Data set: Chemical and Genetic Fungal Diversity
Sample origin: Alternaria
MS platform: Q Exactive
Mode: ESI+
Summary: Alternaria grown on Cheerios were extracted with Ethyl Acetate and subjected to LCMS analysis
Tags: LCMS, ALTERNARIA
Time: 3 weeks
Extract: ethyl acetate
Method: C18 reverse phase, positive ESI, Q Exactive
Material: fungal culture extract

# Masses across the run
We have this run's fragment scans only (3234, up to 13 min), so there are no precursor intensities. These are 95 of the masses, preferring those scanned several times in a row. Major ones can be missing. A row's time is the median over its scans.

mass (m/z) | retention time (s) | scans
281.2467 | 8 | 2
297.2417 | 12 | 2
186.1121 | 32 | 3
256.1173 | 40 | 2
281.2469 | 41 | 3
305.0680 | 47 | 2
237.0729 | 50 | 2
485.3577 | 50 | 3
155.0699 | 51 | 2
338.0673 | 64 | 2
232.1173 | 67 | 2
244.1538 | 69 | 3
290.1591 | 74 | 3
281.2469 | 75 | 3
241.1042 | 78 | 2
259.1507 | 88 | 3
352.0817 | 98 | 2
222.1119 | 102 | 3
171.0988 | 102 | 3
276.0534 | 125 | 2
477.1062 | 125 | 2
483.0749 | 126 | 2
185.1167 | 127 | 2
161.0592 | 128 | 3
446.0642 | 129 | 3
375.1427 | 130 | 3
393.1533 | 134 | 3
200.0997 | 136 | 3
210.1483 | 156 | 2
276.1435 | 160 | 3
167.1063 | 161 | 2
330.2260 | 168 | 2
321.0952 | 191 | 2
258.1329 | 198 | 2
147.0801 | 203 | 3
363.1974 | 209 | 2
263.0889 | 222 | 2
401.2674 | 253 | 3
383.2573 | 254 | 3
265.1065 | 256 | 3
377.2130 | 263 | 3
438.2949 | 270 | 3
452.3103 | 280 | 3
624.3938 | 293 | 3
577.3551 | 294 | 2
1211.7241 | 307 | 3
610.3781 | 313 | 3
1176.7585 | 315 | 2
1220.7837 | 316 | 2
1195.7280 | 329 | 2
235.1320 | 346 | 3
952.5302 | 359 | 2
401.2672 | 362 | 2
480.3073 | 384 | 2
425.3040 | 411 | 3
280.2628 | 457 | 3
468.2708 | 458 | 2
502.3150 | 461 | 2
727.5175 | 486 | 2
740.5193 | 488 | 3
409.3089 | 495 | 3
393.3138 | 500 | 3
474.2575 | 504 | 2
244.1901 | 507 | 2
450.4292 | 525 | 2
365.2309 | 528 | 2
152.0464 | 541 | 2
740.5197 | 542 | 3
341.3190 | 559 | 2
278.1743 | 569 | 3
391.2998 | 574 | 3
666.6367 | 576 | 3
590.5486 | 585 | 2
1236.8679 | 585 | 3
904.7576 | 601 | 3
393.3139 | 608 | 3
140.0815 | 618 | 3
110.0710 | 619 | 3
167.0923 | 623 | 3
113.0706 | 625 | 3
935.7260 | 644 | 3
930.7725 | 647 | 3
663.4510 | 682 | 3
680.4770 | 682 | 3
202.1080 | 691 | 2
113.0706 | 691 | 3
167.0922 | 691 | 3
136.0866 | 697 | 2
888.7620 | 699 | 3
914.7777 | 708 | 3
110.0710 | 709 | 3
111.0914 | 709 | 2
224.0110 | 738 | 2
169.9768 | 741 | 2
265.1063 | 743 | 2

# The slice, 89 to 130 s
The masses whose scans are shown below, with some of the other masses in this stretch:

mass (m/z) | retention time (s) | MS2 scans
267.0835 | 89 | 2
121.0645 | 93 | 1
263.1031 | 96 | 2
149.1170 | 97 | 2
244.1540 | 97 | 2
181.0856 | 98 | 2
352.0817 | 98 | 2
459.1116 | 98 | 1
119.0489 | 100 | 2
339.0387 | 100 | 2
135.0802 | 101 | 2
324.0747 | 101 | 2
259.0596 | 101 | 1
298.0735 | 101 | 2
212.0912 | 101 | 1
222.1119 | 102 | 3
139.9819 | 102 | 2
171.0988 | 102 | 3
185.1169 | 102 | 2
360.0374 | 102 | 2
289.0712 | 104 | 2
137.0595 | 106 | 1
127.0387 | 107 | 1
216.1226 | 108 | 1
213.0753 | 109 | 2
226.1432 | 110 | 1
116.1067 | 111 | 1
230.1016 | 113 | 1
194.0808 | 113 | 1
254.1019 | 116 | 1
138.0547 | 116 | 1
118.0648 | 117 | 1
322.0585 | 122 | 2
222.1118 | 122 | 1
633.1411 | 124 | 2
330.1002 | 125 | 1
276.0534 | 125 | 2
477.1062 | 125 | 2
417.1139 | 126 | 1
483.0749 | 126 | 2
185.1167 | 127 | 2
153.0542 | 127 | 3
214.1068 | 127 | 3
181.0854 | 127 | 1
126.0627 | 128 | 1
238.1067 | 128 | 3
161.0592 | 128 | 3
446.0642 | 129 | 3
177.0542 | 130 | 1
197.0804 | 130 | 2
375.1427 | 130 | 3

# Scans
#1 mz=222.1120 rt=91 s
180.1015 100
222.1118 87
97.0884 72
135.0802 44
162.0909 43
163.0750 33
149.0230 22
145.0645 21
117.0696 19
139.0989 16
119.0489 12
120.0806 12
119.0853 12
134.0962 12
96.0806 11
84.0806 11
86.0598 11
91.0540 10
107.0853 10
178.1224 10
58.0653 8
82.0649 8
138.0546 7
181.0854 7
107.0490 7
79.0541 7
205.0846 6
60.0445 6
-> Ion formula C12H16NO3+; adduct and structure open.
Assigned peaks: 58.0653 = C3H8N+ | 60.0445 = C2H6NO+ | 79.0541 = C6H7+ | 82.0649 = C5H8N+ | 84.0806 = C5H10N+ | 86.0598 = C4H8NO+ | 91.0540 = C7H7+ | 96.0806 = C6H10N+ | 107.0490 = C7H7O+ | 107.0853 = C8H11+ | 117.0696 = C9H9+ | 119.0489 = C8H7O+ | 119.0853 = C9H11+ | 120.0806 = C8H10N+ | 134.0962 = C9H12N+ loss of C3H4O3 | 135.0802 = C9H11O+ loss of C3H5NO2 | 138.0546 = C7H8NO2+ loss of C5H8O | 145.0645 = C10H9O+ loss of C2H7NO2 | 149.0230 = C8H5O3+ loss of C4H11N | 162.0909 = C10H12NO+ loss of C2H4O2 | 163.0750 = C10H11O2+ loss of C2H5NO | 178.1224 = C11H16NO+ loss of CO2 | 180.1015 = C10H14NO2+ loss of C2H2O | 181.0854 = C10H13O3+ loss of C2H3N | 205.0846 = C12H13O3+ loss of NH3 | 222.1118 = precursor

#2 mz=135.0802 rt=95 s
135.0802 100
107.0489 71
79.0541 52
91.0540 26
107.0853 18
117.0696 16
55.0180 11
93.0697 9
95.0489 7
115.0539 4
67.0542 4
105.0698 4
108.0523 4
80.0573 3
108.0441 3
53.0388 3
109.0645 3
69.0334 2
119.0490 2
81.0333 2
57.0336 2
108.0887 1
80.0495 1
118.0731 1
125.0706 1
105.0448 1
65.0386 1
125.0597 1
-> Ion formula C9H11O+; adduct and structure open.
Assigned peaks: 55.0180 = C3H3O+ loss of C6H8 | 67.0542 = C5H7+ loss of C4H4O | 79.0541 = C6H7+ loss of C3H4O | 91.0540 = C7H7+ loss of C2H4O | 93.0697 = C7H9+ loss of C2H2O | 95.0489 = C6H7O+ loss of C3H4 | 105.0698 = C8H9+ loss of CH2O | 107.0489 = C7H7O+ loss of C2H4 | 107.0853 = C8H11+ loss of CO | 117.0696 = C9H9+ loss of H2O | 135.0802 = precursor

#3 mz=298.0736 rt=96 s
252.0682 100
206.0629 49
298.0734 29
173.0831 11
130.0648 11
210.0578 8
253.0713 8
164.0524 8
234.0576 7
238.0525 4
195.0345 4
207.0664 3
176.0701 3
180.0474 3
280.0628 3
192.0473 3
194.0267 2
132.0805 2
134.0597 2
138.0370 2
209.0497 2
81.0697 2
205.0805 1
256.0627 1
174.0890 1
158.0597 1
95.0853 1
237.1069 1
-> Ion formula C13H16NO5S+; adduct and structure open.
Assigned peaks: 130.0648 = C9H8N+ | 164.0524 = C9H10NS+ | 173.0831 = C11H11NO+• | 206.0629 = C11H12NOS+ loss of C2H4O4 | 210.0578 = C10H12NO2S+ loss of C3H4O3 | 234.0576 = C12H12NO2S+ loss of CH2O2 + H2O | 238.0525 = C11H12NO3S+ loss of C2H4O2 | 252.0682 = C12H14NO3S+ loss of CH2O2 | 298.0734 = precursor

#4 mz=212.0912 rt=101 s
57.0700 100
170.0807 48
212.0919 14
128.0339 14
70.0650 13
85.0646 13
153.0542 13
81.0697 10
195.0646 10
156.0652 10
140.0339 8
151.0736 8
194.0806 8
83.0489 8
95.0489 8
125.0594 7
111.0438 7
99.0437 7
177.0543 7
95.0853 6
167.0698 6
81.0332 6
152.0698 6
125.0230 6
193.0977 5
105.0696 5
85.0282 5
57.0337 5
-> Ion formula C10H14NO4+; adduct and structure open.
Assigned peaks: 57.0337 = C3H5O+ | 57.0700 = C4H9+ | 70.0650 = C4H8N+ | 81.0332 = C5H5O+ | 81.0697 = C6H9+ | 83.0489 = C5H7O+ | 85.0282 = C4H5O2+ | 85.0646 = C5H9O+ | 95.0489 = C6H7O+ | 95.0853 = C7H11+ | 99.0437 = C5H7O2+ | 105.0696 = C8H9+ | 111.0438 = C6H7O2+ | 125.0230 = C6H5O3+ loss of C4H9NO | 125.0594 = C7H9O2+ loss of C3H5NO2 | 128.0339 = C5H6NO3+ loss of C5H8O | 140.0339 = C6H6NO3+ loss of C4H8O | 152.0698 = C8H10NO2+ loss of C2H4O2 | 153.0542 = C8H9O3+ loss of C2H5NO | 156.0652 = C7H10NO3+ loss of C3H4O | 167.0698 = C9H11O3+ loss of CH3NO | 170.0807 = C8H12NO3+ loss of C2H2O | 177.0543 = C10H9O3+ loss of H2O + NH3 | 194.0806 = C10H12NO3+ loss of H2O | 195.0646 = C10H11O4+ loss of NH3 | 212.0919 = precursor

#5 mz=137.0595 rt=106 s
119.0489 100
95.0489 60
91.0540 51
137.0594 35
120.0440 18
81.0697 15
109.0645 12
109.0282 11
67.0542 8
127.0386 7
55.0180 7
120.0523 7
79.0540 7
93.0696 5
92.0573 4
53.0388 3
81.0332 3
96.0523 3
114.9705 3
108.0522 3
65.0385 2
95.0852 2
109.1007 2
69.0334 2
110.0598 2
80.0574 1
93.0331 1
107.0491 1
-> Ion formula C8H9O2+; adduct and structure open.
Assigned peaks: 55.0180 = C3H3O+ loss of C5H6O | 67.0542 = C5H7+ loss of C3H2O2 | 79.0540 = C6H7+ loss of C2H2O2 | 81.0697 = C6H9+ loss of C2O2 | 91.0540 = C7H7+ loss of CH2O2 | 93.0696 = C7H9+ loss of CO2 | 95.0489 = C6H7O+ loss of C2H2O | 109.0282 = C6H5O2+ loss of C2H4 | 109.0645 = C7H9O+ loss of CO | 119.0489 = C8H7O+ loss of H2O | 137.0594 = precursor

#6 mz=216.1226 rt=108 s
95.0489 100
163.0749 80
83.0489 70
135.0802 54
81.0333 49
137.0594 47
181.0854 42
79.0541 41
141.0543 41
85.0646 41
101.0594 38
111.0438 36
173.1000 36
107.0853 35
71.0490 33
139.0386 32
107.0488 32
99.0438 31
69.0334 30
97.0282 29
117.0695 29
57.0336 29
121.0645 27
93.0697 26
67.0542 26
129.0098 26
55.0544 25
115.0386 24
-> Ion formula C10H18NO4+; adduct and structure open.
Assigned peaks: 55.0544 = C4H7+ | 57.0336 = C3H5O+ | 67.0542 = C5H7+ | 69.0334 = C4H5O+ | 71.0490 = C4H7O+ | 79.0541 = C6H7+ | 81.0333 = C5H5O+ | 83.0489 = C5H7O+ | 85.0646 = C5H9O+ | 93.0697 = C7H9+ | 95.0489 = C6H7O+ | 97.0282 = C5H5O2+ | 99.0438 = C5H7O2+ | 101.0594 = C5H9O2+ | 107.0488 = C7H7O+ | 107.0853 = C8H11+ | 111.0438 = C6H7O2+ | 115.0386 = C5H7O3+ | 117.0695 = C9H9+ | 121.0645 = C8H9O+ | 135.0802 = C9H11O+ | 137.0594 = C8H9O2+ | 139.0386 = C7H7O3+ | 141.0543 = C7H9O3+ loss of C3H9NO | 163.0749 = C10H11O2+ loss of 2 H2O + NH3 | 181.0854 = C10H13O3+ loss of H2O + NH3

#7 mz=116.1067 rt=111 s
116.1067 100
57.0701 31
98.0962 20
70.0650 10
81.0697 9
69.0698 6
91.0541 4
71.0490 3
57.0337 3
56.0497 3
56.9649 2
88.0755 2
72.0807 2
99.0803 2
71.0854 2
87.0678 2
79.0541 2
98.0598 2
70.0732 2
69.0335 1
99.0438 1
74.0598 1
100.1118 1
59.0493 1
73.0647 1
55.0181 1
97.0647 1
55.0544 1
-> Ion formula C6H14NO+; adduct and structure open.
Assigned peaks: 56.0497 = C3H6N+ loss of C3H8O | 57.0337 = C3H5O+ loss of C3H9N | 57.0701 = C4H9+ loss of C2H5NO | 69.0698 = C5H9+ loss of CH5NO | 70.0650 = C4H8N+ loss of C2H6O | 71.0490 = C4H7O+ loss of C2H7N | 71.0854 = C5H11+ loss of CH3NO | 72.0807 = C4H10N+ loss of C2H4O | 81.0697 = C6H9+ loss of H2O + NH3 | 88.0755 = C4H10NO+ loss of C2H4 | 98.0962 = C6H12N+ loss of H2O | 99.0803 = C6H11O+ loss of NH3 | 116.1067 = precursor

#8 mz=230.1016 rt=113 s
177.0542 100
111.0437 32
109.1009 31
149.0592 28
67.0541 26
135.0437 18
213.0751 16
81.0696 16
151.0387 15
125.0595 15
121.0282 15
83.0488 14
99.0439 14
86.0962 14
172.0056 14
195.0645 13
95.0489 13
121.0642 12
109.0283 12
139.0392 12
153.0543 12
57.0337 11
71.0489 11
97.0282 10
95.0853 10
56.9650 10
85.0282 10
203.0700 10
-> Ion formula C10H16NO5+; adduct and structure open.
Assigned peaks: 57.0337 = C3H5O+ | 67.0541 = C5H7+ | 71.0489 = C4H7O+ | 81.0696 = C6H9+ | 83.0488 = C5H7O+ | 85.0282 = C4H5O2+ | 95.0489 = C6H7O+ | 95.0853 = C7H11+ | 97.0282 = C5H5O2+ | 99.0439 = C5H7O2+ | 109.0283 = C6H5O2+ | 109.1009 = C8H13+ | 111.0437 = C6H7O2+ | 121.0282 = C7H5O2+ | 121.0642 = C8H9O+ | 125.0595 = C7H9O2+ | 135.0437 = C8H7O2+ | 139.0392 = C7H7O3+ loss of C3H9NO2 | 149.0592 = C9H9O2+ | 151.0387 = C8H7O3+ | 153.0543 = C8H9O3+ loss of C2H7NO2 | 177.0542 = C10H9O3+ loss of 2 H2O + NH3 | 195.0645 = C10H11O4+ loss of H2O + NH3 | 213.0751 = C10H13O5+ loss of NH3

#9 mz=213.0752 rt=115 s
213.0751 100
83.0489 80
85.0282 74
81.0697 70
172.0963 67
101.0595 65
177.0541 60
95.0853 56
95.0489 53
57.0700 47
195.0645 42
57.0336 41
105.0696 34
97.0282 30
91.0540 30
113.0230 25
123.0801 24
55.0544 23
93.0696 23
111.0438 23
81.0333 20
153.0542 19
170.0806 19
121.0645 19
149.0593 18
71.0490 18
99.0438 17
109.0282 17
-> Ion formula C10H13O5+; adduct and structure open.
Assigned peaks: 55.0544 = C4H7+ | 57.0336 = C3H5O+ | 57.0700 = C4H9+ | 71.0490 = C4H7O+ | 81.0333 = C5H5O+ | 81.0697 = C6H9+ | 83.0489 = C5H7O+ | 85.0282 = C4H5O2+ | 91.0540 = C7H7+ | 93.0696 = C7H9+ | 95.0489 = C6H7O+ | 95.0853 = C7H11+ | 97.0282 = C5H5O2+ | 99.0438 = C5H7O2+ | 101.0595 = C5H9O2+ | 105.0696 = C8H9+ | 109.0282 = C6H5O2+ | 111.0438 = C6H7O2+ | 113.0230 = C5H5O3+ | 121.0645 = C8H9O+ loss of C2H4O4 | 123.0801 = C8H11O+ loss of C2H2O4 | 149.0593 = C9H9O2+ loss of CH2O2 + H2O | 153.0542 = C8H9O3+ loss of C2H4O2 | 177.0541 = C10H9O3+ loss of 2 H2O | 195.0645 = C10H11O4+ loss of H2O | 213.0751 = precursor

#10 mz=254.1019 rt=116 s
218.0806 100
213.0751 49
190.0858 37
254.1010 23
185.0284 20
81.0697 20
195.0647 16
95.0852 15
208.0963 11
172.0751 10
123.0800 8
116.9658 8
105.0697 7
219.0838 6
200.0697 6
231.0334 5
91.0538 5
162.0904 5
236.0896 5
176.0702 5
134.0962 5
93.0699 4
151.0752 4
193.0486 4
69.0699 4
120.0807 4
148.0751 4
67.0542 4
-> Ion formula C12H16NO5+; adduct and structure open.
Assigned peaks: 81.0697 = C6H9+ | 91.0538 = C7H7+ | 93.0699 = C7H9+ | 95.0852 = C7H11+ | 105.0697 = C8H9+ | 123.0800 = C8H11O+ | 134.0962 = C9H12N+ | 151.0752 = C9H11O2+ | 162.0904 = C10H12NO+ loss of C2H4O4 | 172.0751 = C11H10NO+ | 176.0702 = C10H10NO2+ loss of C2H6O3 | 190.0858 = C11H12NO2+ loss of CH2O2 + H2O | 193.0486 = C10H9O4+ loss of C2H7NO | 195.0647 = C10H11O4+ loss of C2H5NO | 200.0697 = C12H10NO2+ loss of 3 H2O | 208.0963 = C11H14NO3+ loss of CH2O2 | 213.0751 = C10H13O5+ loss of C2H3N | 218.0806 = C12H12NO3+ loss of 2 H2O | 254.1010 = precursor

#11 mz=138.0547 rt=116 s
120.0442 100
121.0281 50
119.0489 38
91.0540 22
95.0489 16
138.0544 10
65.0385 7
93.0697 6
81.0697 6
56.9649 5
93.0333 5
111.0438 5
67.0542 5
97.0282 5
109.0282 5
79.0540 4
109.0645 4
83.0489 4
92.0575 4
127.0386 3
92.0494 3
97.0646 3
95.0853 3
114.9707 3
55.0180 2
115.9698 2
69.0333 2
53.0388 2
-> Ion formula C7H8NO2+; adduct and structure open.
Assigned peaks: 65.0385 = C5H5+ loss of C2H3NO2 | 67.0542 = C5H7+ loss of C2HNO2 | 79.0540 = C6H7+ loss of CHNO2 | 93.0333 = C6H5O+ loss of CH3NO | 95.0489 = C6H7O+ loss of HNCO | 97.0282 = C5H5O2+ loss of C2H3N | 109.0282 = C6H5O2+ loss of CH3N | 111.0438 = C6H7O2+ loss of HCN | 120.0442 = C7H6NO+ loss of H2O | 121.0281 = C7H5O2+ loss of NH3 | 138.0544 = precursor

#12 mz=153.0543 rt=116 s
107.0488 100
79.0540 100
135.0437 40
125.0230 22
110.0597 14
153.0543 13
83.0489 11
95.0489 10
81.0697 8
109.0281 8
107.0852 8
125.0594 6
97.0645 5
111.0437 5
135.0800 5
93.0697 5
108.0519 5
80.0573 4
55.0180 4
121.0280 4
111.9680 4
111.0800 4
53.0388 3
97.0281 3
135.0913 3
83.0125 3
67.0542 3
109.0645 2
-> Ion formula C8H9O3+; adduct and structure open.
Assigned peaks: 55.0180 = C3H3O+ loss of C5H6O2 | 79.0540 = C6H7+ loss of C2H2O3 | 81.0697 = C6H9+ loss of C2O3 | 83.0489 = C5H7O+ loss of C3H2O2 | 95.0489 = C6H7O+ loss of C2H2O2 | 97.0645 = C6H9O+ loss of C2O2 | 107.0488 = C7H7O+ loss of CH2O2 | 109.0281 = C6H5O2+ loss of C2H4O | 111.0437 = C6H7O2+ loss of C2H2O | 125.0230 = C6H5O3+ loss of C2H4 | 125.0594 = C7H9O2+ loss of CO | 135.0437 = C8H7O2+ loss of H2O | 153.0543 = precursor

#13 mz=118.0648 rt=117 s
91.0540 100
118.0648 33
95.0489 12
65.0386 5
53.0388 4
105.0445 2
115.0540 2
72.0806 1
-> Ion formula C8H8N+; adduct and structure open.
Assigned peaks: 53.0388 = C4H5+ loss of C4H3N | 65.0386 = C5H5+ loss of C3H3N | 91.0540 = C7H7+ loss of HCN | 118.0648 = precursor

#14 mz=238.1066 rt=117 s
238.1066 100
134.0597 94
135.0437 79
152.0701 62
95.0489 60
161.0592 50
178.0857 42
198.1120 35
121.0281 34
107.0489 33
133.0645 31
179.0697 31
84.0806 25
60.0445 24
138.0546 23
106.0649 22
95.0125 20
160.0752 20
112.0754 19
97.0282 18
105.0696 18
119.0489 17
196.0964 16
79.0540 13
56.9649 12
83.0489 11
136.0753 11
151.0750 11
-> Ion formula C12H16NO4+; adduct and structure open.
Assigned peaks: 60.0445 = C2H6NO+ | 79.0540 = C6H7+ | 83.0489 = C5H7O+ | 84.0806 = C5H10N+ | 95.0125 = C5H3O2+ | 95.0489 = C6H7O+ | 97.0282 = C5H5O2+ | 105.0696 = C8H9+ | 106.0649 = C7H8N+ | 107.0489 = C7H7O+ | 112.0754 = C6H10NO+ | 119.0489 = C8H7O+ | 121.0281 = C7H5O2+ | 133.0645 = C9H9O+ | 134.0597 = C8H8NO+ | 135.0437 = C8H7O2+ | 136.0753 = C8H10NO+ | 138.0546 = C7H8NO2+ | 151.0750 = C9H11O2+ loss of C3H5NO2 | 152.0701 = C8H10NO2+ loss of C4H6O2 | 160.0752 = C10H10NO+ loss of C2H6O3 | 161.0592 = C10H9O2+ loss of C2H7NO2 | 178.0857 = C10H12NO2+ loss of C2H4O2 | 179.0697 = C10H11O3+ loss of C2H5NO | 196.0964 = C10H14NO3+ loss of C2H2O | 238.1066 = precursor

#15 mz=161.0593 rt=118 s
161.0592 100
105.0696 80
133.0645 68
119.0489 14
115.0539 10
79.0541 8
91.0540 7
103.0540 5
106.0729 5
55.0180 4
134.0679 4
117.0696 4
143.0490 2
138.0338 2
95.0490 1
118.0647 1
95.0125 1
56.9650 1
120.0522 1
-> Ion formula C10H9O2+; adduct and structure open.
Assigned peaks: 55.0180 = C3H3O+ | 79.0541 = C6H7+ loss of C4H2O2 | 91.0540 = C7H7+ loss of C3H2O2 | 103.0540 = C8H7+ loss of C2H2O2 | 105.0696 = C8H9+ loss of C2O2 | 115.0539 = C9H7+ loss of CH2O2 | 117.0696 = C9H9+ loss of CO2 | 119.0489 = C8H7O+ loss of C2H2O | 133.0645 = C9H9O+ loss of CO | 161.0592 = precursor

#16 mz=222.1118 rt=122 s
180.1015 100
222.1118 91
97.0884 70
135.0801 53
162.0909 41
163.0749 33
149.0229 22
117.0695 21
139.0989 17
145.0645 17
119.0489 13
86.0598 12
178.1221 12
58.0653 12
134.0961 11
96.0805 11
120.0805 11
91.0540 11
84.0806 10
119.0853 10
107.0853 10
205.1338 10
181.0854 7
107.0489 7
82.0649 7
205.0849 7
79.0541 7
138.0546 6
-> Ion formula C12H16NO3+; adduct and structure open.
Assigned peaks: 58.0653 = C3H8N+ | 79.0541 = C6H7+ | 82.0649 = C5H8N+ | 84.0806 = C5H10N+ | 86.0598 = C4H8NO+ | 91.0540 = C7H7+ | 96.0805 = C6H10N+ | 107.0489 = C7H7O+ | 107.0853 = C8H11+ | 117.0695 = C9H9+ | 119.0489 = C8H7O+ | 119.0853 = C9H11+ | 120.0805 = C8H10N+ | 134.0961 = C9H12N+ loss of C3H4O3 | 135.0801 = C9H11O+ loss of C3H5NO2 | 138.0546 = C7H8NO2+ loss of C5H8O | 145.0645 = C10H9O+ loss of C2H7NO2 | 149.0229 = C8H5O3+ loss of C4H11N | 162.0909 = C10H12NO+ loss of C2H4O2 | 163.0749 = C10H11O2+ loss of C2H5NO | 178.1221 = C11H16NO+ loss of CO2 | 180.1015 = C10H14NO2+ loss of C2H2O | 181.0854 = C10H13O3+ loss of C2H3N | 205.0849 = C12H13O3+ loss of NH3 | 222.1118 = precursor

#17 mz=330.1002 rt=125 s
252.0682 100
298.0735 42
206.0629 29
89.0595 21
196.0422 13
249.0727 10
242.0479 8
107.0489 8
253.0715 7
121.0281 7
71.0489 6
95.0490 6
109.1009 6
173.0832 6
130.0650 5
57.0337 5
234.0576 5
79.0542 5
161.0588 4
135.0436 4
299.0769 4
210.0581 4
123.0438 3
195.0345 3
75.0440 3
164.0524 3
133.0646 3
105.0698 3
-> C14H20NO6S+; most likely C14H19NO6S as [M+H]+. No structure assigned.
Assigned peaks: 57.0337 = C3H5O+ | 71.0489 = C4H7O+ | 79.0542 = C6H7+ | 89.0595 = C4H9O2+ | 95.0490 = C6H7O+ | 107.0489 = C7H7O+ | 109.1009 = C8H13+ | 121.0281 = C7H5O2+ | 130.0650 = C9H8N+ | 196.0422 = C9H10NO2S+ | 206.0629 = C11H12NOS+ | 234.0576 = C12H12NO2S+ | 242.0479 = C10H12NO4S+ loss of C4H8O2 | 252.0682 = C12H14NO3S+ loss of C2H6O3 | 298.0735 = C13H16NO5S+ loss of CH4O

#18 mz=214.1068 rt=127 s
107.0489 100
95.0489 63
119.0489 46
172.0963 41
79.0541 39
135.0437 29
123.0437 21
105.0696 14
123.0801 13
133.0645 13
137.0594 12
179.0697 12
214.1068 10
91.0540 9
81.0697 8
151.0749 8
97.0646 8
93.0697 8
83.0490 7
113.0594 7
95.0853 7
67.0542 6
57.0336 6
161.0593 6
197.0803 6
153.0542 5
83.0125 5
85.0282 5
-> Ion formula C10H16NO4+; adduct and structure open.
Assigned peaks: 57.0336 = C3H5O+ | 67.0542 = C5H7+ | 79.0541 = C6H7+ | 81.0697 = C6H9+ | 83.0125 = C4H3O2+ | 83.0490 = C5H7O+ | 85.0282 = C4H5O2+ | 91.0540 = C7H7+ | 93.0697 = C7H9+ | 95.0489 = C6H7O+ | 95.0853 = C7H11+ | 97.0646 = C6H9O+ | 105.0696 = C8H9+ | 107.0489 = C7H7O+ | 113.0594 = C6H9O2+ | 119.0489 = C8H7O+ | 123.0437 = C7H7O2+ loss of C3H9NO2 | 123.0801 = C8H11O+ loss of C2H5NO3 | 133.0645 = C9H9O+ | 135.0437 = C8H7O2+ | 137.0594 = C8H9O2+ loss of C2H7NO2 | 151.0749 = C9H11O2+ loss of CH5NO2 | 153.0542 = C8H9O3+ loss of C2H7NO | 161.0593 = C10H9O2+ loss of 2 H2O + NH3 | 172.0963 = C8H14NO3+ loss of C2H2O | 179.0697 = C10H11O3+ loss of H2O + NH3 | 197.0803 = C10H13O4+ loss of NH3 | 214.1068 = precursor

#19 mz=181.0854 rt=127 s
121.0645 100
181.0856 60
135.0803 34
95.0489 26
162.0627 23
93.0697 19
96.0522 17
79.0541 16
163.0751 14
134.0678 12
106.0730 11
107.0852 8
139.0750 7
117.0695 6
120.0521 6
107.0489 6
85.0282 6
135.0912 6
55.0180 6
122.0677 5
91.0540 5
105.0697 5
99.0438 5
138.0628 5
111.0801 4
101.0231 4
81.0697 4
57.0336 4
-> Ion formula C10H13O3+; adduct and structure open.
Assigned peaks: 55.0180 = C3H3O+ | 79.0541 = C6H7+ | 85.0282 = C4H5O2+ loss of C6H8O | 91.0540 = C7H7+ loss of C3H6O3 | 93.0697 = C7H9+ loss of C3H4O3 | 95.0489 = C6H7O+ loss of C4H6O2 | 99.0438 = C5H7O2+ loss of C5H6O | 105.0697 = C8H9+ loss of C2H4O3 | 107.0489 = C7H7O+ loss of C3H6O2 | 107.0852 = C8H11+ loss of C2H2O3 | 111.0801 = C7H11O+ loss of C3H2O2 | 117.0695 = C9H9+ loss of CH2O2 + H2O | 121.0645 = C8H9O+ loss of C2H4O2 | 135.0803 = C9H11O+ loss of CH2O2 | 139.0750 = C8H11O2+ loss of C2H2O | 163.0751 = C10H11O2+ loss of H2O | 181.0856 = precursor

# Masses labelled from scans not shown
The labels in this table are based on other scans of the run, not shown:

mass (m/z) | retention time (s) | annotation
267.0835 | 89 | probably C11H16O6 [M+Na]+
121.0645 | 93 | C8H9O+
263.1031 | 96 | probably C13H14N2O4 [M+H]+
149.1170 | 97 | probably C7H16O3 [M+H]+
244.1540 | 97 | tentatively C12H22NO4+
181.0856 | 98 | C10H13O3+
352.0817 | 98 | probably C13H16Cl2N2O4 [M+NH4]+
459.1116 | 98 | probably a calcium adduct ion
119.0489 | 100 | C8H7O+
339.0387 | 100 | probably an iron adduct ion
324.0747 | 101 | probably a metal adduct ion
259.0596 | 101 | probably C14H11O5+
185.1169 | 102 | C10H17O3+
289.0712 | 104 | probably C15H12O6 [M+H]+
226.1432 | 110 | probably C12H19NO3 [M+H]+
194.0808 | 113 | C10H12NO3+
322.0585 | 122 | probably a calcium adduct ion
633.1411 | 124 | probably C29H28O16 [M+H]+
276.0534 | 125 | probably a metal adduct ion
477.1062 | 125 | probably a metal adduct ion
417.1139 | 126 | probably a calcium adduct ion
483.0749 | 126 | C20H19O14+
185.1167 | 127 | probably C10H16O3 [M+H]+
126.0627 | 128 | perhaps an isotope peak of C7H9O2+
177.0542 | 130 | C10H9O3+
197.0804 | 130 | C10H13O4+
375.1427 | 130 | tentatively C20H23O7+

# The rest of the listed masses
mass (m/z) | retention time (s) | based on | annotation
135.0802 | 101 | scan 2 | C9H11O+
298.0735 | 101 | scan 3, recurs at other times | C13H16NO5S+ (perhaps background, or a peak's tail)
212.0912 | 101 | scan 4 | C10H14NO4+
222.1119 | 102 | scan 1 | C12H16NO3+
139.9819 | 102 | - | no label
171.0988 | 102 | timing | probably [M+Na]+ of the molecule that gives 149.1170 (C7H16O3)
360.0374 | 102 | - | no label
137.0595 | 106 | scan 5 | C8H9O2+
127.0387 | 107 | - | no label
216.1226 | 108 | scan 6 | C10H18NO4+
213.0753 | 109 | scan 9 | C10H13O5+
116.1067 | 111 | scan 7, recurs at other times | C6H14NO+ (perhaps background, or a peak's tail)
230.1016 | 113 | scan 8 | C10H16NO5+
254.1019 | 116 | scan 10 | C12H16NO5+
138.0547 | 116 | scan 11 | C7H8NO2+
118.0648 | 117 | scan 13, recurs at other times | C8H8N+ (perhaps background, or a peak's tail)
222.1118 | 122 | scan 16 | C12H16NO3+
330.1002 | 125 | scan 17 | probably C14H19NO6S [M+H]+
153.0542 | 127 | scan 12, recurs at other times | C8H9O3+ (perhaps background, or a peak's tail)
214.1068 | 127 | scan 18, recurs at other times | C10H16NO4+ (perhaps background, or a peak's tail)
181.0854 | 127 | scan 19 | C10H13O3+
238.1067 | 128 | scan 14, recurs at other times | C12H16NO4+ (perhaps background, or a peak's tail)
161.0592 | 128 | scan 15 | C10H9O2+
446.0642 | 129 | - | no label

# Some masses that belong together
- At 97 s, 2 masses probably come from one molecule, C7H16O3: 149.1170 [M+H]+ and 171.0988 [M+Na]+.